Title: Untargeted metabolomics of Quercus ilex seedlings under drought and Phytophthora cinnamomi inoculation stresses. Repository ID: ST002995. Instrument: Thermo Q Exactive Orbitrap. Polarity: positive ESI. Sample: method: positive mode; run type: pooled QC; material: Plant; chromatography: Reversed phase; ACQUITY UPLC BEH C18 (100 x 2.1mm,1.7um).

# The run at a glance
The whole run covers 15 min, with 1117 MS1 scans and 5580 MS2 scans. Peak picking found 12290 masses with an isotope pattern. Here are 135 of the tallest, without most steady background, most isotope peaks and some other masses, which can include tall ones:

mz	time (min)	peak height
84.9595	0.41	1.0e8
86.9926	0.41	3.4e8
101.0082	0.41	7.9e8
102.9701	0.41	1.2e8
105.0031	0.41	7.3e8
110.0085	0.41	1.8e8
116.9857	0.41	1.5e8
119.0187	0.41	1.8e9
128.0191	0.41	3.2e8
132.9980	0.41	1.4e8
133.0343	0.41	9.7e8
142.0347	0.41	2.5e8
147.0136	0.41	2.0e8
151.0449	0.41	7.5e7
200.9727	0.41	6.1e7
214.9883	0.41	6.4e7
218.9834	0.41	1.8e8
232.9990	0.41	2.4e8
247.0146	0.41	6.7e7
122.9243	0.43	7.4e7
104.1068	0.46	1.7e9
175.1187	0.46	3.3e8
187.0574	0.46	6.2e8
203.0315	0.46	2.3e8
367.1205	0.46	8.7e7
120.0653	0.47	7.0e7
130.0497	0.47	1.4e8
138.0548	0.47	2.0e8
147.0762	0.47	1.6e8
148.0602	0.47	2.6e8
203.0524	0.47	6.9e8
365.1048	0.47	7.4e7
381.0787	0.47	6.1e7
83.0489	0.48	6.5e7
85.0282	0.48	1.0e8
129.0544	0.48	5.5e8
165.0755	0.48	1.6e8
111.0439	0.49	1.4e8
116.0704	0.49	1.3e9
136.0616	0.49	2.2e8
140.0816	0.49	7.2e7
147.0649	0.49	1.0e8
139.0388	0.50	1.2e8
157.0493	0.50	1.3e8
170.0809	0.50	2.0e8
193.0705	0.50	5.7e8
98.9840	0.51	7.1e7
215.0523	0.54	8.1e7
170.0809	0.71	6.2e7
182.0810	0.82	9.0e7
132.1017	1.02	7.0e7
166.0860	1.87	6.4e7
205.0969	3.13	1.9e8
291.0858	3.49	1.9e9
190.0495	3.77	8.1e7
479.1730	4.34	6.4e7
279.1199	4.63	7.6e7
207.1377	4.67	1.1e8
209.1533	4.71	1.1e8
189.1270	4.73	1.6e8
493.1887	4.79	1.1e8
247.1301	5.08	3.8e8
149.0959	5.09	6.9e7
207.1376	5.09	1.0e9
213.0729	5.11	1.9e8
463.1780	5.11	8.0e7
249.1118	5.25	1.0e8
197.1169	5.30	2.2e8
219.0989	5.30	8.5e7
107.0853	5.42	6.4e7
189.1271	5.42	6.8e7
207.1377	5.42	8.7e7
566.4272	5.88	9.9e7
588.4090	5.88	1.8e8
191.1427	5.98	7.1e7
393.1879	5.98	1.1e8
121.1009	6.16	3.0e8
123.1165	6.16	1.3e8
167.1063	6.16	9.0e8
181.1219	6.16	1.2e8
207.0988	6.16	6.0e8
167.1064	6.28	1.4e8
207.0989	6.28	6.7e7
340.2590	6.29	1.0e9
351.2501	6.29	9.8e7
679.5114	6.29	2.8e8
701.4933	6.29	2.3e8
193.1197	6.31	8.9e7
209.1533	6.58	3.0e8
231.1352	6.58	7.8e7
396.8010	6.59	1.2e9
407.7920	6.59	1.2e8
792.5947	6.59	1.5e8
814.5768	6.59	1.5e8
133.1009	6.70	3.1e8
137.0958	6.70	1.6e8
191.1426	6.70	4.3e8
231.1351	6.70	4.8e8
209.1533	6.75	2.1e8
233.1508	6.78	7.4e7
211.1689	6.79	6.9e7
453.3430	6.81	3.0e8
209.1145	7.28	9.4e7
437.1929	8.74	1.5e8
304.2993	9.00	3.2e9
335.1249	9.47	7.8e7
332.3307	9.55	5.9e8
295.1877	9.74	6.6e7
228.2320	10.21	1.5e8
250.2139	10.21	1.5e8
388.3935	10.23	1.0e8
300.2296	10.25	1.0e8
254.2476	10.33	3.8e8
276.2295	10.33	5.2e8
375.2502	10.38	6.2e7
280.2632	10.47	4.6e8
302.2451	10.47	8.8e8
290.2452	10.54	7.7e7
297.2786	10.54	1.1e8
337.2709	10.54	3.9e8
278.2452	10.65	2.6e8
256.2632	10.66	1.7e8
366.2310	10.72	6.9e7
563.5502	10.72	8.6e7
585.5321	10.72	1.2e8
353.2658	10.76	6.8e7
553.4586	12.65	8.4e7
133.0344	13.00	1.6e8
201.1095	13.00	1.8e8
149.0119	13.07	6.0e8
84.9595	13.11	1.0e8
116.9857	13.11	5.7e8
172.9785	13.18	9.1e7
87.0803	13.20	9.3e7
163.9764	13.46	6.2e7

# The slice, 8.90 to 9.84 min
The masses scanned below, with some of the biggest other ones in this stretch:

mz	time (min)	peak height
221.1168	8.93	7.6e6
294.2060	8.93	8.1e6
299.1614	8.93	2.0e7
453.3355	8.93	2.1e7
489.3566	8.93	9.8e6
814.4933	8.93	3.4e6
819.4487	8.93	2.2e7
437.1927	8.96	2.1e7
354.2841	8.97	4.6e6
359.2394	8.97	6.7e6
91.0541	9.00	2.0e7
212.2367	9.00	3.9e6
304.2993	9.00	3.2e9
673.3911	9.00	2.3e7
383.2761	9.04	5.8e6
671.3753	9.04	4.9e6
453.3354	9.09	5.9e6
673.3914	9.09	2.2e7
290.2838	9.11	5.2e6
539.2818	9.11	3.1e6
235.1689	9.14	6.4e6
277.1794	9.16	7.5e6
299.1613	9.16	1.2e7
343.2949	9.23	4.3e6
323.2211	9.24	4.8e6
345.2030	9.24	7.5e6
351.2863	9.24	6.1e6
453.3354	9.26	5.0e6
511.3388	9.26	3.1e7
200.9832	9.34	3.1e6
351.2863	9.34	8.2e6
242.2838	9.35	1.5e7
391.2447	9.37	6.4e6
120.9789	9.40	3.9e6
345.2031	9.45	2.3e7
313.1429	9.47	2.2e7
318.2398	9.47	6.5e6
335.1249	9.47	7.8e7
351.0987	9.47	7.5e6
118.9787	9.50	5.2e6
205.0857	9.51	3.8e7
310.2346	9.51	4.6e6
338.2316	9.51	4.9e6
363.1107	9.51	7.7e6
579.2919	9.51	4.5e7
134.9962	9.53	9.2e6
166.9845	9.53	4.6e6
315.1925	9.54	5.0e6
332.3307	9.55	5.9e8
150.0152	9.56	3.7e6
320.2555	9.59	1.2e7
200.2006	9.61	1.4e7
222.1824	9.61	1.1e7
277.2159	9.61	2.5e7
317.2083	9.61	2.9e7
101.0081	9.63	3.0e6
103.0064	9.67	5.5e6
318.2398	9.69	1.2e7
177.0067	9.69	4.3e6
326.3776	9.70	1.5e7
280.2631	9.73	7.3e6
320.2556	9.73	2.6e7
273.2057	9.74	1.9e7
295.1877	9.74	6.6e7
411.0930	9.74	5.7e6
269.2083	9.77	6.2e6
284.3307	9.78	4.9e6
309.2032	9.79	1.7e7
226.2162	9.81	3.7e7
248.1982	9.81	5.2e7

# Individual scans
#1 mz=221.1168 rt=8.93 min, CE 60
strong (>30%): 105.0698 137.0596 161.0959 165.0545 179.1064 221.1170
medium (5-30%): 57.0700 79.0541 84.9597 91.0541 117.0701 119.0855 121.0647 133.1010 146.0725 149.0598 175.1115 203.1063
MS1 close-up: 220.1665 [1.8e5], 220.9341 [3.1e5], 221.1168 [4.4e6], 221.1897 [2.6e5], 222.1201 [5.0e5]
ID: Composition C13H17O3+; not identified further.
Peak formulas, by exact mass:
- 57.0700 C4H9+
- 79.0541 C6H7+
- 91.0541 C7H7+
- 105.0698 C8H9+
- 117.0701 C9H9+
- 119.0855 C9H11+
- 121.0647 C8H9O+
- 133.1010 C10H13+ loss of C3H4O3
- 137.0596 C8H9O2+ loss of C5H8O
- 146.0725 C10H10O+•
- 149.0598 C9H9O2+ loss of C4H8O
- 161.0959 C11H13O+ loss of C2H4O2
- 165.0545 C9H9O3+ loss of C4H8
- 175.1115 C12H15O+ loss of CH2O2
- 179.1064 C11H15O2+ loss of C2H2O
- 203.1063 C13H15O2+ loss of H2O
- 221.1170 C13H17O3+ (precursor)

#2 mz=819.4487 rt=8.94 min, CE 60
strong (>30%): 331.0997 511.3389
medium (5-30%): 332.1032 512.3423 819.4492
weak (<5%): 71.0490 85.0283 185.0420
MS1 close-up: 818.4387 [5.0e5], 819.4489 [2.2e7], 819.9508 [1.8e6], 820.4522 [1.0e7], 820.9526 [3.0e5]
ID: Likely formula C42H68O14 ([M+Na]+, ion C42H68NaO14+).
Peak formulas, by exact mass:
- 71.0490 C4H7O+
- 85.0283 C4H5O2+
- 331.0997 C12H20NaO9+
- 511.3389 C30H48NaO5+
- 819.4492 C42H68NaO14+ (precursor)

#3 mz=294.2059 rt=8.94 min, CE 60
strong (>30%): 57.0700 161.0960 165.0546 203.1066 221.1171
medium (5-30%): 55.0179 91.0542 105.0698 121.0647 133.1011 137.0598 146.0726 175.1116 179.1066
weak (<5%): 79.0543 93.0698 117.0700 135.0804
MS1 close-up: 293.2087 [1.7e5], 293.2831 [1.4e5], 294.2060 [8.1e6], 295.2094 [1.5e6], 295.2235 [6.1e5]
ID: Composition C17H28NO3+; not identified further.
Peak formulas, by exact mass:
- 55.0179 C3H3O+
- 57.0700 C4H9+
- 79.0543 C6H7+
- 91.0542 C7H7+
- 105.0698 C8H9+
- 121.0647 C8H9O+
- 133.1011 C10H13+
- 135.0804 C9H11O+
- 137.0598 C8H9O2+
- 161.0960 C11H13O+
- 165.0546 C9H9O3+
- 175.1116 C12H15O+
- 179.1066 C11H15O2+
- 221.1171 C13H17O3+ loss of C4H11N

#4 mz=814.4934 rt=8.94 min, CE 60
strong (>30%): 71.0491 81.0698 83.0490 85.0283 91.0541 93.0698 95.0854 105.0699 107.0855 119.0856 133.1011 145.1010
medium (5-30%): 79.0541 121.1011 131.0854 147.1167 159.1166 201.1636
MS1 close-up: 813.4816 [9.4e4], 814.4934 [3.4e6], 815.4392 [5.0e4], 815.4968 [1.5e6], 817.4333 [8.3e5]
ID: Appears at about the same time as scan 2, and the two masses fit one molecule, C42H68O14, as [M+Na]+ there and [M+NH4]+ here. That would make the ion C42H72NO14+.
Peak formulas, by exact mass:
- 71.0491 C4H7O+
- 79.0541 C6H7+
- 81.0698 C6H9+
- 83.0490 C5H7O+
- 85.0283 C4H5O2+
- 91.0541 C7H7+
- 93.0698 C7H9+
- 95.0854 C7H11+
- 105.0699 C8H9+
- 107.0855 C8H11+
- 119.0856 C9H11+
- 121.1011 C9H13+
- 131.0854 C10H11+
- 133.1011 C10H13+
- 145.1010 C11H13+
- 147.1167 C11H15+
- 159.1166 C12H15+
- 201.1636 C15H21+

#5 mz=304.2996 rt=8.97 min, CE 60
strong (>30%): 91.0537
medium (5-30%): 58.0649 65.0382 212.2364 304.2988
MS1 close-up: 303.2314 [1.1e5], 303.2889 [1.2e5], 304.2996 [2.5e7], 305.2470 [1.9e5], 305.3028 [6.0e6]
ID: [M]+ of C21H38N: Benzododecinium, CCCCCCCCCCCC[N+](C)(C)Cc1ccccc1, or an isomer much like it.
Peak formulas, by exact mass:
- 58.0649 C3H8N+
- 65.0382 C5H5+
- 91.0537 C7H7+
- 212.2364 C14H30N+ loss of C7H8
- 304.2988 C21H38N+ (precursor)

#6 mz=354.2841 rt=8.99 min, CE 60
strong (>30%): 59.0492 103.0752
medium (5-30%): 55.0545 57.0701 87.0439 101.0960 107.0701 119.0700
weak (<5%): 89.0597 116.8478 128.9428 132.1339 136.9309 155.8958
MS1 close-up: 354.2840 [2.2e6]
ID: Likely formula C17H36O6 ([M+NH4]+, ion C17H40NO6+).
Peak formulas, by exact mass:
- 55.0545 C4H7+
- 57.0701 C4H9+
- 59.0492 C3H7O+
- 87.0439 C4H7O2+
- 101.0960 C6H13O+
- 103.0752 C5H11O2+
- 107.0701 C4H11O3+
- 119.0700 C5H11O3+
Chance of each structure for C17H36O6 [M+NH4]+:
- CCCCOCCOCCOCOCCOCCOCCCC (0.42)
- not listed (0.58)

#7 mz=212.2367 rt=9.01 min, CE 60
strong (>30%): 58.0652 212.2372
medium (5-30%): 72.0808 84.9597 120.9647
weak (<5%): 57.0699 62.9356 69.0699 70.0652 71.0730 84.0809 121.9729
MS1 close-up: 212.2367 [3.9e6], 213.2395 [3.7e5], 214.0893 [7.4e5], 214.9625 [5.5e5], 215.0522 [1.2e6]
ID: Composition C14H30N+; not identified further.
Peak formulas, by exact mass:
- 57.0699 C4H9+
- 58.0652 C3H8N+
- 72.0808 C4H10N+
- 212.2372 C14H30N+ (precursor)
Chance of each structure:
- CCCCCCCCC1CCC[N+]1(C)C as [M]+ (in silico) (0.11)
- CCCCCCCCCCC1C[N+]1(C)C as [M]+ (in silico) (0.05)
- 1-(dimethylamino)dodecan-2-ol, CCCCCCCCCCC(O)CN(C)C as [M+H-H2O]+ (0.03)
- not listed (0.81)

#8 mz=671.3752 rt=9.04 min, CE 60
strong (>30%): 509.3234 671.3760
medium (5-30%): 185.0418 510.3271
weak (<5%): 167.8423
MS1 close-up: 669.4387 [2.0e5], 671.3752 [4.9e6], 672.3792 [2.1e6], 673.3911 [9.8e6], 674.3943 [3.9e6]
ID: Likely formula C36H56O10 ([M+Na]+, ion C36H56NaO10+).
Peak formulas, by exact mass:
- 185.0418 C6H10NaO5+
- 509.3234 C30H46NaO5+
- 671.3760 C36H56NaO10+ (precursor)

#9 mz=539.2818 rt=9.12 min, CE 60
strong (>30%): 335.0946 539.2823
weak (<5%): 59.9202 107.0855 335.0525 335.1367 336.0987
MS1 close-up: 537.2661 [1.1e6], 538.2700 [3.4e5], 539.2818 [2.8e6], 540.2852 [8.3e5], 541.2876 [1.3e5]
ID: Likely formula C26H44O10 ([M+Na]+, ion C26H44NaO10+). Likely class: Prenol lipids.
Peak formulas, by exact mass:
- 335.0946 C11H20NaO10+
- 539.2823 C26H44NaO10+ (precursor)
Chance of each structure for C26H44O10 [M+Na]+:
- CC1CCC(C(C)(C)OC2OC(COC3OCC(O)C(O)C3O)C(O)C(O)C2O)CC2=C1CCC2C (0.34)
- CC1=CCCC2(C)CCC(C(C)(C)OC3OC(COC4OCC(O)C(O)C4O)C(O)C(O)C3O)CC12 (in silico) (0.04)
- not listed (0.62)

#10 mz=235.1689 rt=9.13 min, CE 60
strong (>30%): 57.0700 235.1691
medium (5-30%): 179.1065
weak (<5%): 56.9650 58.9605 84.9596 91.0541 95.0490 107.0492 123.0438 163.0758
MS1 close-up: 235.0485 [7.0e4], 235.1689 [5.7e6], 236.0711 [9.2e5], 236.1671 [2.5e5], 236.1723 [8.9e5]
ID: Composition C15H23O2+; not identified further.
Peak formulas, by exact mass:
- 57.0700 C4H9+
- 123.0438 C7H7O2+
- 179.1065 C11H15O2+ loss of C4H8
- 235.1691 C15H23O2+ (precursor)

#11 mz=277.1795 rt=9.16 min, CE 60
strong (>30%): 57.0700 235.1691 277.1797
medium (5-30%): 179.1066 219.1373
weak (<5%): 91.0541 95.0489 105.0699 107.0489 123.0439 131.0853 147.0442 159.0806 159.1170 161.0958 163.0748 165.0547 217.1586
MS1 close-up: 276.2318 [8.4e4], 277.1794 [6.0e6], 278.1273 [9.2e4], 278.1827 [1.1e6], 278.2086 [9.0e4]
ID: Composition C17H25O3+; not identified further.
Peak formulas, by exact mass:
- 57.0700 C4H9+
- 91.0541 C7H7+
- 179.1066 C11H15O2+ loss of C6H10O
- 219.1373 C14H19O2+ loss of C3H6O
- 235.1691 C15H23O2+ loss of C2H2O
- 277.1797 C17H25O3+ (precursor)

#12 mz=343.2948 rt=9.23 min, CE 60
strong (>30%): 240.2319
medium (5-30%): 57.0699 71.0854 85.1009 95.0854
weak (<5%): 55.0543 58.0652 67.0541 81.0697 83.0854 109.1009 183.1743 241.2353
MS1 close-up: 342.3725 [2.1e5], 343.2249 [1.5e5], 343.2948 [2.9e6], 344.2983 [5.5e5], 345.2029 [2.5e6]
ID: [M+H]+ of Lauramidopropyl betaine (C19H38N2O3); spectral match. CCCCCCCCCCCC(=O)NCCC[N+](C)(C)CC(=O)[O-] Branching and double-bond position are not determined by this spectrum.
Peak formulas, by exact mass:
- 57.0699 C4H9+
- 58.0652 C3H8N+
- 67.0541 C5H7+
- 71.0854 C5H11+
- 81.0697 C6H9+
- 83.0854 C6H11+
- 85.1009 C6H13+
- 95.0854 C7H11+
- 109.1009 C8H13+
- 183.1743 C12H23O+
- 240.2319 C15H30NO+

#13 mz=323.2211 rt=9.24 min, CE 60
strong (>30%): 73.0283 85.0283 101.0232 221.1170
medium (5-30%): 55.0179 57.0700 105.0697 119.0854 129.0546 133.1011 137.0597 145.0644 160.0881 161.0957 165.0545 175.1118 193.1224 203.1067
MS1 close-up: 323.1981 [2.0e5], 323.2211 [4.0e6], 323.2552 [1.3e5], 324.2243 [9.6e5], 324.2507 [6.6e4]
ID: Likely formula C19H30O4 ([M+H]+, ion C19H31O4+).
Peak formulas, by exact mass:
- 55.0179 C3H3O+
- 57.0700 C4H9+
- 73.0283 C3H5O2+
- 85.0283 C4H5O2+
- 101.0232 C4H5O3+
- 105.0697 C8H9+
- 119.0854 C9H11+
- 129.0546 C6H9O3+
- 133.1011 C10H13+
- 137.0597 C8H9O2+
- 145.0644 C10H9O+
- 160.0881 C11H12O+•
- 161.0957 C11H13O+
- 165.0545 C9H9O3+
- 175.1118 C12H15O+
- 193.1224 C12H17O2+
- 221.1170 C13H17O3+

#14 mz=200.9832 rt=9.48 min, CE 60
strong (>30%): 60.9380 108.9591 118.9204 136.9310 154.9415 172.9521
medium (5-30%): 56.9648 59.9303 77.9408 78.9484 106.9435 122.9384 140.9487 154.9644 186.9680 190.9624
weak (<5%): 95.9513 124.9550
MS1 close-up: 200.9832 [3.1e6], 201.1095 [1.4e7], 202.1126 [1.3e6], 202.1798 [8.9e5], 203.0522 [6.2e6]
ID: Reads as inorganic or metal-containing ion. The spectrum may be mixed.

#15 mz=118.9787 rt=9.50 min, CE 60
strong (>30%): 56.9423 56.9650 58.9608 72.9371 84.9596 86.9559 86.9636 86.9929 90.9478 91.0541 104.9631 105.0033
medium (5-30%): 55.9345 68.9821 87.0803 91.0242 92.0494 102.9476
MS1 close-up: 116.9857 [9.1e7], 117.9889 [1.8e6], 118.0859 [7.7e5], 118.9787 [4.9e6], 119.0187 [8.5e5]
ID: Reads as inorganic or metal-containing ion.

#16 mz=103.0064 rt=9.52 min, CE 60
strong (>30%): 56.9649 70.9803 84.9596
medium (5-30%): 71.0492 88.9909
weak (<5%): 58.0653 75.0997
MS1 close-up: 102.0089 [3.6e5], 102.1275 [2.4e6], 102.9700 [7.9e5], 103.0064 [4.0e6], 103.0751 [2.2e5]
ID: Reads as inorganic or metal-containing ion.

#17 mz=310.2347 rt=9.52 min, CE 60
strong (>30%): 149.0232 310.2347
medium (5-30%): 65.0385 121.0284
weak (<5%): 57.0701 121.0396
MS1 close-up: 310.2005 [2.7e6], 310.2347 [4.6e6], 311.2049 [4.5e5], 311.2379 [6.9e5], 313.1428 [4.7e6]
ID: By mass alone: 65.0385 C5H5+. Tentative formulas, best first: C16H33NNaO3+, score 0.26.

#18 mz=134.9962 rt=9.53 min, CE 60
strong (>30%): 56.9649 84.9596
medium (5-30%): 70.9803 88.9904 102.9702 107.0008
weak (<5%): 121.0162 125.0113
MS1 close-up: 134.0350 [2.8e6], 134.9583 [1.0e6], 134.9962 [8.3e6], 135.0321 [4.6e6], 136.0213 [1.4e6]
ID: Reads as calcium adduct ion (CaC2H7O4+).

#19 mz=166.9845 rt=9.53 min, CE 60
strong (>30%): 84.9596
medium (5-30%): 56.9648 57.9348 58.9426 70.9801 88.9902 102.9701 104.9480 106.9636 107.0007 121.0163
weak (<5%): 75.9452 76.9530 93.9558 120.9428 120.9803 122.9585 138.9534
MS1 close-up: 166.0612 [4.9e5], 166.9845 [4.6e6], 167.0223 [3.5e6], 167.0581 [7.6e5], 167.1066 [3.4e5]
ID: Reads as inorganic or metal-containing ion. The spectrum may be mixed.

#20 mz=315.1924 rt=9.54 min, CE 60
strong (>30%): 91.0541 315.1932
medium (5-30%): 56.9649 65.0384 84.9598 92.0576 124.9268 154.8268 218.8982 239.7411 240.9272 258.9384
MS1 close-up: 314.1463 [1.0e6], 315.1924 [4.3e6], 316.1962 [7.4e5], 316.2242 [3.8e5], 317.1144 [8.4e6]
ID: Composition C18H28NaO3+; not identified further. Another ion of the same compound would help confirm this.

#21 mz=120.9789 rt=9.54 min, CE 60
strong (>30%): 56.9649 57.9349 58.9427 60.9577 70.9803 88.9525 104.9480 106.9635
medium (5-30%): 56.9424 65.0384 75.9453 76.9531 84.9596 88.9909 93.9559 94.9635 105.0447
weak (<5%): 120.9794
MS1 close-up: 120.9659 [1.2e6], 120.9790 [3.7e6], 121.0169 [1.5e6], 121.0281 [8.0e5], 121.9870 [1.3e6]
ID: Reads as inorganic or metal-containing ion. The spectrum may be mixed.

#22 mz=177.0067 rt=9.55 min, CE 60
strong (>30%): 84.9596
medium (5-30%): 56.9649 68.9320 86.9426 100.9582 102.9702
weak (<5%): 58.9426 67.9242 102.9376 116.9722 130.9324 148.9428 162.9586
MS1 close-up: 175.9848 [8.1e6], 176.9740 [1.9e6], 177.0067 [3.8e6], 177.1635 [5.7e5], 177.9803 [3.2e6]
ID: Reads as inorganic or metal-containing ion.

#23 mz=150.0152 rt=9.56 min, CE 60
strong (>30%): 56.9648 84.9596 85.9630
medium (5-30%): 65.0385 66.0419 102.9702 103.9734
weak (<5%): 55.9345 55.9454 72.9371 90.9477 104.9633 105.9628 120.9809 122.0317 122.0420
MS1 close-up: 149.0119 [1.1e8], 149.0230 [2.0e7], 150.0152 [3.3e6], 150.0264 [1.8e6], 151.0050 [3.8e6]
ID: Reads as inorganic or metal-containing ion.

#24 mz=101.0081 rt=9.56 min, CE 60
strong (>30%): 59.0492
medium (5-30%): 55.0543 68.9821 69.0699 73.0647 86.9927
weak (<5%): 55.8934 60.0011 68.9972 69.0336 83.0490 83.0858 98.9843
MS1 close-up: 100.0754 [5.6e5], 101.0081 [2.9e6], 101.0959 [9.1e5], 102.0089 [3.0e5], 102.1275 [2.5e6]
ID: Not annotated.

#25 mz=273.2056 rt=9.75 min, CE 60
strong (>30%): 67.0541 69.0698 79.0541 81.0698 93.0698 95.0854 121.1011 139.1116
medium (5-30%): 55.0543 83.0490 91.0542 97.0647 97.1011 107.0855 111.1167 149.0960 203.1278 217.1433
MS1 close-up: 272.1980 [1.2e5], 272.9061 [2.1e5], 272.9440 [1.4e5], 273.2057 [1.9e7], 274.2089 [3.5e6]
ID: Likely formula C15H28O4 ([M+H]+, ion C15H29O4+).
Peak formulas, by exact mass:
- 55.0543 C4H7+
- 67.0541 C5H7+
- 69.0698 C5H9+
- 79.0541 C6H7+
- 81.0698 C6H9+
- 83.0490 C5H7O+
- 91.0542 C7H7+
- 93.0698 C7H9+
- 95.0854 C7H11+
- 97.0647 C6H9O+
- 97.1011 C7H13+
- 107.0855 C8H11+
- 111.1167 C8H15+
- 121.1011 C9H13+
- 139.1116 C9H15O+
- 149.0960 C10H13O+
- 203.1278 C10H19O4+ loss of C5H10
- 217.1433 C11H21O4+ loss of C4H8
Chance of each structure for C15H28O4 [M+H]+:
- 10-O-butyl 1-O-methyl decanedioate, CCCCOC(=O)CCCCCCCCC(=O)OC (0.48)
- not listed (0.52)

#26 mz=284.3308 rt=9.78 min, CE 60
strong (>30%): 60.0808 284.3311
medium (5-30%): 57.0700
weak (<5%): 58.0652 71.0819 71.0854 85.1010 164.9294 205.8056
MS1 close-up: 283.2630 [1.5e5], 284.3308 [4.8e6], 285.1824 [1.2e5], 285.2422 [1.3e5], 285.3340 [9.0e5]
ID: Likely formula C19H42N ([M]+, ion C19H42N+).
Peak formulas, by exact mass:
- 57.0700 C4H9+
- 58.0652 C3H8N+
- 60.0808 C3H10N+
- 71.0854 C5H11+
- 284.3311 C19H42N+ (precursor)
Chance of each structure for C19H42N [M]+:
- cetrimonium, CCCCCCCCCCCCCCCC[N+](C)(C)C (0.17)
- not listed (0.83)

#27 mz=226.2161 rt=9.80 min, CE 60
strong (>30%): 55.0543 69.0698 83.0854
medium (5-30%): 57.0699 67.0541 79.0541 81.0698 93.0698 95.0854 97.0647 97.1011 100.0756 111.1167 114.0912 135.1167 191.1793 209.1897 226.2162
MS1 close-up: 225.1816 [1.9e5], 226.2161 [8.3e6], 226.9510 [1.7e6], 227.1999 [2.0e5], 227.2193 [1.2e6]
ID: Level 3: related to FA 14:1, with +HN -O (-0.9840 Da). Ion C14H28NO+, neutral C14H27NO. Suggests O replaced by NH (such as acid to amide).
Peak formulas, by exact mass:
- 55.0543 C4H7+
- 57.0699 C4H9+
- 67.0541 C5H7+
- 69.0698 C5H9+
- 79.0541 C6H7+
- 81.0698 C6H9+
- 83.0854 C6H11+
- 93.0698 C7H9+
- 95.0854 C7H11+
- 97.0647 C6H9O+
- 97.1011 C7H13+
- 100.0756 C5H10NO+
- 111.1167 C8H15+
- 114.0912 C6H12NO+
- 191.1793 C14H23+ loss of H2O + NH3
- 209.1897 C14H25O+ loss of NH3
- 226.2162 C14H28NO+ (precursor)

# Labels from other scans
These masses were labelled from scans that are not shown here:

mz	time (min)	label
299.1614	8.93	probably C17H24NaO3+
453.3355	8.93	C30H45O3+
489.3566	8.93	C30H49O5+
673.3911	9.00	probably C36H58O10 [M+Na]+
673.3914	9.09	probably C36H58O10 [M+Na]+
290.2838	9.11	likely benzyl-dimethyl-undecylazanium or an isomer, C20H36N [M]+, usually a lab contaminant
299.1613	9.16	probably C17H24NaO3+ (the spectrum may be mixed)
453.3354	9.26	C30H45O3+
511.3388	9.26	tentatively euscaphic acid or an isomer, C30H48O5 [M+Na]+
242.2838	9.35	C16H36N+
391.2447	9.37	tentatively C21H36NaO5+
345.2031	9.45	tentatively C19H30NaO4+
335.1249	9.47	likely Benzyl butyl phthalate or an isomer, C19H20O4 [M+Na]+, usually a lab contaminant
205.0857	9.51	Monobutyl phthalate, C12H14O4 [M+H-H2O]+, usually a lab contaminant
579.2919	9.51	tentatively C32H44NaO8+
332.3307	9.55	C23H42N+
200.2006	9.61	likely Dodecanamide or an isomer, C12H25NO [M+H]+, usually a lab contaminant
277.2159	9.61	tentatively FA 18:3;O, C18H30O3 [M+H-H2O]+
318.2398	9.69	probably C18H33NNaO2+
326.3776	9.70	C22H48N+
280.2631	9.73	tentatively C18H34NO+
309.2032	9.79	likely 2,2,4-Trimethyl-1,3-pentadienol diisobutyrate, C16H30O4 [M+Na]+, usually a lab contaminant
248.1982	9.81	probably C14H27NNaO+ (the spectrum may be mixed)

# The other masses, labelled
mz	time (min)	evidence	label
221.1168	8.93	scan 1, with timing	C13H17O3+, probably an in-source fragment of the molecule that gives 294.2060 (C17H28NO3+)
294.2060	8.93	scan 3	C17H28NO3+
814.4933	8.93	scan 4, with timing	probably [M+NH4]+ of the molecule that gives 819.4487 (C42H68O14)
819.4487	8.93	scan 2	probably C42H68O14 [M+Na]+
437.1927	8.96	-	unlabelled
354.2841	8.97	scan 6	probably C17H36O6 [M+NH4]+
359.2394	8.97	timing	probably [M+Na]+ of the molecule that gives 354.2841 (C17H36O6)
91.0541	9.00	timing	probably an in-source fragment of the molecule that gives 304.2993 (Benzododecinium or an isomer), usually a lab contaminant
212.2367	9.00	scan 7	C14H30N+
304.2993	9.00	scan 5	Benzododecinium or an isomer, C21H38N [M]+, usually a lab contaminant
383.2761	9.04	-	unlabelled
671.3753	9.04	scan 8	probably C36H56O10 [M+Na]+
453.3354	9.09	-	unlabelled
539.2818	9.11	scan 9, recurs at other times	probably C26H44O10 [M+Na]+ (perhaps background, or a peak's tail)
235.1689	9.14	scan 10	C15H23O2+
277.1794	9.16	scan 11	C17H25O3+
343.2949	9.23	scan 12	putatively Lauramidopropyl betaine or an isomer, C19H38N2O3 [M+H]+, usually a lab contaminant
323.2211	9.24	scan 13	probably C19H30O4 [M+H]+
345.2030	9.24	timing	probably [M+Na]+ of the molecule that gives 323.2211 (C19H30O4)
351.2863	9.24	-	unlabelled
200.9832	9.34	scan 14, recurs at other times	probably an inorganic or metal-containing ion (perhaps background, or a peak's tail)
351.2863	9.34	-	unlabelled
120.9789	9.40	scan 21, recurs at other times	probably an inorganic or metal-containing ion (perhaps background, or a peak's tail)
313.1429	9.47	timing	probably [M+H]+ of the molecule that gives 335.1249 (likely Benzyl butyl phthalate or an isomer), usually a lab contaminant
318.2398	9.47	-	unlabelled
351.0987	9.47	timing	probably [M+K]+ of the molecule that gives 335.1249 (likely Benzyl butyl phthalate or an isomer), usually a lab contaminant
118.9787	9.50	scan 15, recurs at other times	probably an inorganic or metal-containing ion (perhaps background, or a peak's tail)
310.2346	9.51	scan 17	unlabelled
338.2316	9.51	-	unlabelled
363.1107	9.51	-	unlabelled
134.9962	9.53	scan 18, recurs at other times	probably a calcium adduct ion (perhaps background, or a peak's tail)
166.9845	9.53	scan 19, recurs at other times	probably an inorganic or metal-containing ion (perhaps background, or a peak's tail)
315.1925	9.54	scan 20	probably C18H28NaO3+
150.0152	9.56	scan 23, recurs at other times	probably an inorganic or metal-containing ion (perhaps background, or a peak's tail)
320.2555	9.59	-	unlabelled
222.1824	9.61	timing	probably [M+Na]+ of the molecule that gives 200.2006 (likely Dodecanamide or an isomer), usually a lab contaminant
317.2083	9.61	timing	probably [M+Na]+ of the molecule that gives 277.2159 (tentatively FA 18:3;O)
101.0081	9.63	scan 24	unlabelled
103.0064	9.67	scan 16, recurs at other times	probably an inorganic or metal-containing ion (perhaps background, or a peak's tail)
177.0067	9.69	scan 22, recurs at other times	probably an inorganic or metal-containing ion (perhaps background, or a peak's tail)
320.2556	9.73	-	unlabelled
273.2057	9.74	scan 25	probably C15H28O4 [M+H]+
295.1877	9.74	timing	probably [M+Na]+ of the molecule that gives 273.2057 (C15H28O4)
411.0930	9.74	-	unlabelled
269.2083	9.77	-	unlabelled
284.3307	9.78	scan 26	probably C19H42N [M]+
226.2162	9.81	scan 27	C14H28NO+

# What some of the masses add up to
- At 8.93 min, 2 masses probably come from one molecule, C42H68O14: 819.4487 [M+Na]+ and 814.4933 [M+NH4]+.
- At 8.97 min, 2 masses probably come from one molecule, C17H36O6: 354.2841 [M+NH4]+ and 359.2394 [M+Na]+.
- At 9.00 min, 2 masses probably come from one molecule, Benzododecinium or an isomer (C21H38N), usually a lab contaminant: 304.2993 [M]+ and 91.0541 fragment.
- At 9.24 min, 2 masses probably come from one molecule, C19H30O4: 323.2211 [M+H]+ and 345.2030 [M+Na]+.
- At 9.47 min, 3 masses probably come from one molecule, likely Benzyl butyl phthalate or an isomer (C19H20O4), usually a lab contaminant: 335.1249 [M+Na]+, 313.1429 [M+H]+ and 351.0987 [M+K]+.
- At 9.61 min, 2 masses probably come from one molecule, likely Dodecanamide or an isomer (C12H25NO), usually a lab contaminant: 200.2006 [M+H]+ and 222.1824 [M+Na]+.
- At 9.61 min, 2 masses probably come from one molecule, tentatively FA 18:3;O (C18H30O3): 277.2159 [M+H-H2O]+ and 317.2083 [M+Na]+.
- At 9.74 min, 2 masses probably come from one molecule, C15H28O4: 273.2057 [M+H]+ and 295.1877 [M+Na]+.